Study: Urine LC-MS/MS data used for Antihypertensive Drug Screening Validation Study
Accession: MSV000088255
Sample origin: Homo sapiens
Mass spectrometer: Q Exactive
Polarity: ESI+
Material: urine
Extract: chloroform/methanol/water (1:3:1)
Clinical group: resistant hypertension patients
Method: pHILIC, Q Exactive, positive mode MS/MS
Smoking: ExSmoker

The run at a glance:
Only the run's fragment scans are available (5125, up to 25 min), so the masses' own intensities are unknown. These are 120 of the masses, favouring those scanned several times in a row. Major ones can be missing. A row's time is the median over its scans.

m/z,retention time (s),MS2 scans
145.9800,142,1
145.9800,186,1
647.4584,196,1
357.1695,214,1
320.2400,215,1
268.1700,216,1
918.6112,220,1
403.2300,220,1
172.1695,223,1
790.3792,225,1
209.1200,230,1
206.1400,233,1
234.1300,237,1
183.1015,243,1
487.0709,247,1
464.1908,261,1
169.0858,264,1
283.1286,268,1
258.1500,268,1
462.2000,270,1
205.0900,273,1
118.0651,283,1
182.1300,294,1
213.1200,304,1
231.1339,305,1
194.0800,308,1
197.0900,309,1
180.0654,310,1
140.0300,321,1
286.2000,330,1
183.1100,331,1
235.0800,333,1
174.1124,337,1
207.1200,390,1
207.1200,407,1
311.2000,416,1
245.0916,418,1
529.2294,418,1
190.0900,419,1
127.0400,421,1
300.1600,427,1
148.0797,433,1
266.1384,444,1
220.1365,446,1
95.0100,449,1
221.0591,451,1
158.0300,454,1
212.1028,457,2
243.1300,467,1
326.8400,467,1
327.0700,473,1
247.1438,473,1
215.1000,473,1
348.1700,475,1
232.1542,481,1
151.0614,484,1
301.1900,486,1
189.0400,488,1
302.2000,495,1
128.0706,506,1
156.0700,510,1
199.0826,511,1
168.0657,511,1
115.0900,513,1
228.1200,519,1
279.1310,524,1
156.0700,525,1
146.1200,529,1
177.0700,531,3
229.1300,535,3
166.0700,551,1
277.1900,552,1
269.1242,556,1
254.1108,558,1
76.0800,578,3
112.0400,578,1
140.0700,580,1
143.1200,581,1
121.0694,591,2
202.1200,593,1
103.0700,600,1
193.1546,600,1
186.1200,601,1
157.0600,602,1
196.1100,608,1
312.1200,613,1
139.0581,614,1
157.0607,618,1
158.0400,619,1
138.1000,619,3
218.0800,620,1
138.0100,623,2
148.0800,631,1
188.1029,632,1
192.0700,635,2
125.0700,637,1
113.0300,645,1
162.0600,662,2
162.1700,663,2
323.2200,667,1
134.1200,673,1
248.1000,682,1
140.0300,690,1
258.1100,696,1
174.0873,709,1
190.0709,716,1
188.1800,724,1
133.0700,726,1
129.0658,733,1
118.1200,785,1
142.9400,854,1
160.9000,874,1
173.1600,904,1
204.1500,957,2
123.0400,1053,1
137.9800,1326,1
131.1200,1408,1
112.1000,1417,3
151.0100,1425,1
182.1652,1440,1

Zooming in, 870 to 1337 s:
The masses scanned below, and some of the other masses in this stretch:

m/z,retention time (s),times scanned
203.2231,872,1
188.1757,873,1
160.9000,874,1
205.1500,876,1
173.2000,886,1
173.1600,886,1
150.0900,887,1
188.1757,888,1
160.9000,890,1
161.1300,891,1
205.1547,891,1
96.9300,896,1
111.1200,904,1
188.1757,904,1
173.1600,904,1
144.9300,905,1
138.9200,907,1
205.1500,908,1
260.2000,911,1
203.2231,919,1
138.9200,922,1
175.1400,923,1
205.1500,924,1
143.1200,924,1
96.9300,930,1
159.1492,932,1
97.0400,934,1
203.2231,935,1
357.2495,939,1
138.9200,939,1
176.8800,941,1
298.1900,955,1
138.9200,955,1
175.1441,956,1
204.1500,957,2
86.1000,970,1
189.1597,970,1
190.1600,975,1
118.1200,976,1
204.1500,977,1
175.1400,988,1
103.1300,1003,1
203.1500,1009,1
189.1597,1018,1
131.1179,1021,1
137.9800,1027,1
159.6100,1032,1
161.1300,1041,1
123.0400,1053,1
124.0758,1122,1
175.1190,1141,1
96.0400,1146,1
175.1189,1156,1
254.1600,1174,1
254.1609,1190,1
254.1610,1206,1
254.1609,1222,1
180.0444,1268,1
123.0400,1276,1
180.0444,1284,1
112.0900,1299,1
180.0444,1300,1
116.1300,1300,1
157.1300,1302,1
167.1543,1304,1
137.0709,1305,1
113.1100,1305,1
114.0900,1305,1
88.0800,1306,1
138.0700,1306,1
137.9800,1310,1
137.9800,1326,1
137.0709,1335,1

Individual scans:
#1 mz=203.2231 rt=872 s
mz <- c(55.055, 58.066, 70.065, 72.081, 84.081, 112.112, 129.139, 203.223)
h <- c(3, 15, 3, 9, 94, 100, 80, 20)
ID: [M+H]+ of Spermine (C10H26N4); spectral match. NCCCNCCCCNCCCN. Belongs to Organic nitrogen compounds / Organonitrogen compounds.

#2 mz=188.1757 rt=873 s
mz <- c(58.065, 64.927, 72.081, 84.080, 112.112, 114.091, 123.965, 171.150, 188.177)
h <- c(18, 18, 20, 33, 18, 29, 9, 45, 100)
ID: Putatively N8-Acetylspermidine (C9H21N3O, [M+H]+): CC(O)=NCCCCNCCCN. Compound class: Organic acids and derivatives > Carboximidic acids and derivatives.

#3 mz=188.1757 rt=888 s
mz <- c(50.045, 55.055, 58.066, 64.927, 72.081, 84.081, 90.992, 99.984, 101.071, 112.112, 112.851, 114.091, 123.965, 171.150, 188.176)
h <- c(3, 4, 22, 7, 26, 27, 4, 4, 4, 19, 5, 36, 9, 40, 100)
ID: N8-Acetylspermidine, C9H21N3O, [M+H]+, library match (level 2). SMILES CC(O)=NCCCCNCCCN. Belongs to Organic acids and derivatives > Carboximidic acids and derivatives.

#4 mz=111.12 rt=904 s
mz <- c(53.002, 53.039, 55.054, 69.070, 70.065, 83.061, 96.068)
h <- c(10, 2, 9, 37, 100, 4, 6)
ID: Formula: undetermined. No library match.

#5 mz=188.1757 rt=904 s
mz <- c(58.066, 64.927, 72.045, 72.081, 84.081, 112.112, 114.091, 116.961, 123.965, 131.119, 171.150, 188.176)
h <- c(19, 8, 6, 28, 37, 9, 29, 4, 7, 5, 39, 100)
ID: Level 2: N8-Acetylspermidine | C9H21N3O | [M+H]+ | CC(O)=NCCCCNCCCN. Class: Carboximidic acids and derivatives.

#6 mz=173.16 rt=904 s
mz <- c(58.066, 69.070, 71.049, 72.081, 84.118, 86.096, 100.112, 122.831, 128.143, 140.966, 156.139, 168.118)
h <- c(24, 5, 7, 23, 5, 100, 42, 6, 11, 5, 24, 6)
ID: Formula: undetermined. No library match.

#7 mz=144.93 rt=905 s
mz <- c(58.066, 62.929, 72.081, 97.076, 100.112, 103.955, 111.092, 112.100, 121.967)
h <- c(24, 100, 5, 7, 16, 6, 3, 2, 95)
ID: Reads as inorganic or metal-containing ion. (p = 0.80)

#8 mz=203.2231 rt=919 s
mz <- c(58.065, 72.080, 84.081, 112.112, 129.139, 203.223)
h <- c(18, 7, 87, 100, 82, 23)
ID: [M+H]+ of Spermine (C10H26N4); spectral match. NCCCNCCCCNCCCN. (Organic nitrogen compounds > Organonitrogen compounds)

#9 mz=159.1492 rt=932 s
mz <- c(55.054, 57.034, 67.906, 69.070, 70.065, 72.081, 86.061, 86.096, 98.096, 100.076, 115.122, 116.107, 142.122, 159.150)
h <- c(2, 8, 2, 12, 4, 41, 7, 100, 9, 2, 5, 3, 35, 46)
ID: C8H18N2O, [M+H]+: putrescine-C4:0 or an isomer (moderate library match). CCCC(=O)NCCCCN The spectrum does not separate it from C3:0 Cadaverine (CCC(=O)NCCCCCN).

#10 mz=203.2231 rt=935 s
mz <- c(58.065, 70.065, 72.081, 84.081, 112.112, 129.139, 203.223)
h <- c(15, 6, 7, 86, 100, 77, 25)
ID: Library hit: Spermine; C10H26N4; [M+H]+; NCCCNCCCCNCCCN. Belongs to Organic nitrogen compounds / Organonitrogen compounds.

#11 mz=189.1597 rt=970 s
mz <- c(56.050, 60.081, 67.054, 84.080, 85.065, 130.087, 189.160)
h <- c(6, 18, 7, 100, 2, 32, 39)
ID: Neutral formula C9H20N2O2 ([M+H]+); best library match Nepsilon,nepsilon,nepsilon-trimethyllysine, SMILES C(CCC[N+](C)(C)C)C(N)C(=O)[O-]. Class: Carboxylic acids and derivatives.

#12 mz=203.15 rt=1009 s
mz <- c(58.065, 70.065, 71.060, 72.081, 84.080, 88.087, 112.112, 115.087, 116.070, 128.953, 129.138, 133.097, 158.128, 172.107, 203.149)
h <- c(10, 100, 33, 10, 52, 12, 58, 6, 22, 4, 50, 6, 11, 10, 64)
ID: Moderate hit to Symmetric dimethylarginine, CN=C(NC)NCCCC(N)C(=O)O; C8H18N4O2 as [M+H]+. The formula is firmer than the structure. Could also be N,N-dimethylarginine (CN(C)C(=N)NCCCC(N)C(=O)O). Compound class: Organic acids and derivatives > Carboxylic acids and derivatives.

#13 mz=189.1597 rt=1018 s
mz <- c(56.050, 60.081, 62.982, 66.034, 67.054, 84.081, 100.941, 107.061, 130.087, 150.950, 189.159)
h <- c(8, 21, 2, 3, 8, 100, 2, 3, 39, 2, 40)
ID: [M+H]+ of Nepsilon,nepsilon,nepsilon-trimethyllysine (C9H20N2O2); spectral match. C[N+](C)(C)CCCCC(N)C(=O)[O-]. Compound class: Carboxylic acids and derivatives.

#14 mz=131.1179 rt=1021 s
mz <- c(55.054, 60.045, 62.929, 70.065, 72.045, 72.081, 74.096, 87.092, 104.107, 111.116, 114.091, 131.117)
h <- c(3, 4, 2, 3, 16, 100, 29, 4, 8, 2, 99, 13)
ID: Putatively N-acetylputrescine (C6H14N2O, [M+H]+): CC(=O)NCCCCN. Belongs to Carboximidic acids and derivatives.

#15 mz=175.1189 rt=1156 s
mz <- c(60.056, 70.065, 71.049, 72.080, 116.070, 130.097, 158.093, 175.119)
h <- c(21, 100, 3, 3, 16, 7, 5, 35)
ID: Neutral formula C6H14N4O2 ([M+H]+); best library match Arginine, SMILES N=C(N)NCCCC(N)C(=O)O. Class: Carboxylic acids and derivatives.

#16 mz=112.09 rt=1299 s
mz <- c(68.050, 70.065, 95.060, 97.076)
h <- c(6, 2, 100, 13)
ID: Formula: undetermined. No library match.

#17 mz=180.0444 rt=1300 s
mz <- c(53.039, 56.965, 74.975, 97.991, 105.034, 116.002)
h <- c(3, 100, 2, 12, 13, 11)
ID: Probably not a sample metabolite as such: calcium adduct ion, CaC6H10N3O+. (p = 0.90)

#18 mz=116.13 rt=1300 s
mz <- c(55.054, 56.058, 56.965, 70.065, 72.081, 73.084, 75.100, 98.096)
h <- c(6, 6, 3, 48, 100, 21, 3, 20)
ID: Low-mass fragments fit 72.081 C4H10N+. Formula: undetermined. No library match.

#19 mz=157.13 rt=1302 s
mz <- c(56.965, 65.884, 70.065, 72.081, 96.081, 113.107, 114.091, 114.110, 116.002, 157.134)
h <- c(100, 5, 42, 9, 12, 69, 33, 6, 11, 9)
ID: Low-mass fragments fit 113.107 C6H13N2+. Formula: undetermined. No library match.

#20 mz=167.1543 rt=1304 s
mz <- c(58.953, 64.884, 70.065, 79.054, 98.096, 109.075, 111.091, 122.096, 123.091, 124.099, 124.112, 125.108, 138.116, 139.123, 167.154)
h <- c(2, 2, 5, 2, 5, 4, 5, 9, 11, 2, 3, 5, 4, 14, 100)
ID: Low-mass fragments fit 139.123 C8H15N2+, 125.108 C7H13N2+, 122.096 C8H12N+, 98.096 C6H12N+, 70.065 C4H8N+. Formula: undetermined. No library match.

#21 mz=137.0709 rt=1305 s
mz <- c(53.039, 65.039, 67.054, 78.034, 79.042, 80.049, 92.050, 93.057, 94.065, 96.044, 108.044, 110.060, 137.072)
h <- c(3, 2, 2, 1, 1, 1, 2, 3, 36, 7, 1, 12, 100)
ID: Level 2: 1-Methylnicotinamide | C7H9N2O | [M]+ | C(N)(=O)c1ccc[n+](C)c1. Class: Organoheterocyclic compounds / Pyridines and derivatives.

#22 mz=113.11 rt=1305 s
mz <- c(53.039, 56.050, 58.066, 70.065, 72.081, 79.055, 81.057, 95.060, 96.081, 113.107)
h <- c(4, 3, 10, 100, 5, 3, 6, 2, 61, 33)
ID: Formula: undetermined. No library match.

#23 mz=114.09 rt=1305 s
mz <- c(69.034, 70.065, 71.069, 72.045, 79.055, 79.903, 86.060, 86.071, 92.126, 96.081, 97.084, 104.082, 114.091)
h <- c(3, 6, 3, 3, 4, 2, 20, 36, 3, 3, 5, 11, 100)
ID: Low-mass fragments fit 86.071 C3H8N3+, 86.060 C4H8NO+, 72.045 C3H6NO+, 70.065 C4H8N+, 69.034 C4H5O+. Formula: undetermined. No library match.

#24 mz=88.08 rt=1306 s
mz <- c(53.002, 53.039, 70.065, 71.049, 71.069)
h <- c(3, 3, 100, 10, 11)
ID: Formula: undetermined. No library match.

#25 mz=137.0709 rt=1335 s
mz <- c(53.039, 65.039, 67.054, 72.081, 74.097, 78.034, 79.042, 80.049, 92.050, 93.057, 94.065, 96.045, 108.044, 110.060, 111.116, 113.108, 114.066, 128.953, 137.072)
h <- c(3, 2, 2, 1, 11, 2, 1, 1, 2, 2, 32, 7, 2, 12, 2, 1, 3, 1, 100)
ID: C7H9N2O, seen as [M]+. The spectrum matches 1-Methylnicotinamide, C[n+]1cccc(C(N)=O)c1 (MSI level 2). (Pyridines and derivatives)

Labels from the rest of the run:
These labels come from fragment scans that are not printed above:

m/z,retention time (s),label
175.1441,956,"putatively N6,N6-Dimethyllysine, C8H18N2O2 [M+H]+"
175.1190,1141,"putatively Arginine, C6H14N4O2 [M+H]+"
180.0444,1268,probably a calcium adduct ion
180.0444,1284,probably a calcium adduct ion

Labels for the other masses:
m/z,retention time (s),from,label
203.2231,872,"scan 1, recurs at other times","putatively Spermine, C10H26N4 [M+H]+ (perhaps background, or a peak's tail)"
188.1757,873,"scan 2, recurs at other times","putatively N8-Acetylspermidine, C9H21N3O [M+H]+ (perhaps background, or a peak's tail)"
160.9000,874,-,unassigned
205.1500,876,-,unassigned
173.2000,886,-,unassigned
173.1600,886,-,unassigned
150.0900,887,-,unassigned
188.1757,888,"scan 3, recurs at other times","putatively N8-Acetylspermidine, C9H21N3O [M+H]+ (perhaps background, or a peak's tail)"
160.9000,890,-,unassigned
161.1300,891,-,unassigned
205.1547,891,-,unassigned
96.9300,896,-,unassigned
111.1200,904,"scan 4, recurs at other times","unassigned (perhaps background, or a peak's tail)"
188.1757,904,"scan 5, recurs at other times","putatively N8-Acetylspermidine, C9H21N3O [M+H]+ (perhaps background, or a peak's tail)"
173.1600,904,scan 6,unassigned
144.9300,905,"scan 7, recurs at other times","probably an inorganic or metal-containing ion (perhaps background, or a peak's tail)"
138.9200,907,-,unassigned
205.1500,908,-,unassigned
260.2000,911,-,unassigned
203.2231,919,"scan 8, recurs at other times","putatively Spermine, C10H26N4 [M+H]+ (perhaps background, or a peak's tail)"
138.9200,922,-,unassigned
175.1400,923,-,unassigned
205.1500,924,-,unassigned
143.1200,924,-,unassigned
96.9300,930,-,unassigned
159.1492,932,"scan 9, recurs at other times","tentatively putrescine-C4:0 or an isomer, C8H18N2O [M+H]+ (perhaps background, or a peak's tail)"
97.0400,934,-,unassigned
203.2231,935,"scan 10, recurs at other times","putatively Spermine, C10H26N4 [M+H]+ (perhaps background, or a peak's tail)"
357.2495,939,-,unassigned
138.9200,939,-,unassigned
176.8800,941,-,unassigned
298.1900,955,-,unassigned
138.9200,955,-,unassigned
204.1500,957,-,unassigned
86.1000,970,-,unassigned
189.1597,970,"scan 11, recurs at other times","putatively Nepsilon,nepsilon,nepsilon-trimethyllysine, C9H20N2O2 [M+H]+ (perhaps background, or a peak's tail)"
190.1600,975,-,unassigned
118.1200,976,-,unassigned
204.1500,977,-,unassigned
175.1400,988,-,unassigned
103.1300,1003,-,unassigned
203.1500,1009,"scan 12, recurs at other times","tentatively Symmetric dimethylarginine or an isomer, C8H18N4O2 [M+H]+ (perhaps background, or a peak's tail)"
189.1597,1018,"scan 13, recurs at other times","putatively Nepsilon,nepsilon,nepsilon-trimethyllysine, C9H20N2O2 [M+H]+ (perhaps background, or a peak's tail)"
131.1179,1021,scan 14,"putatively N-acetylputrescine, C6H14N2O [M+H]+"
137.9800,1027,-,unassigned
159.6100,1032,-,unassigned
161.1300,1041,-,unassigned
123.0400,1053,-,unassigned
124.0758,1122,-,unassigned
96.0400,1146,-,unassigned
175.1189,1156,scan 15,"putatively Arginine, C6H14N4O2 [M+H]+"
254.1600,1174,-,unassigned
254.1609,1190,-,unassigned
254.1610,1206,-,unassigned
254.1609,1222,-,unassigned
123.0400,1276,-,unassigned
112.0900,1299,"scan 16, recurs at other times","unassigned (perhaps background, or a peak's tail)"
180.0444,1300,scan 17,probably a calcium adduct ion
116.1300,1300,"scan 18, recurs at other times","unassigned (perhaps background, or a peak's tail)"
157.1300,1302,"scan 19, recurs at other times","unassigned (perhaps background, or a peak's tail)"
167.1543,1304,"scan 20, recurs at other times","unassigned (perhaps background, or a peak's tail)"
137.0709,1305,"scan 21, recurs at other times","putatively 1-Methylnicotinamide, C7H9N2O [M]+ (perhaps background, or a peak's tail)"
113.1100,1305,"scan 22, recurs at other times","unassigned (perhaps background, or a peak's tail)"
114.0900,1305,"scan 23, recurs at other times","unassigned (perhaps background, or a peak's tail)"
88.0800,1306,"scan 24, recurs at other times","unassigned (perhaps background, or a peak's tail)"
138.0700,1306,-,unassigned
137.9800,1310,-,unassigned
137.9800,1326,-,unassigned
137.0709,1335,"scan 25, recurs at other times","putatively 1-Methylnicotinamide, C7H9N2O [M]+ (perhaps background, or a peak's tail)"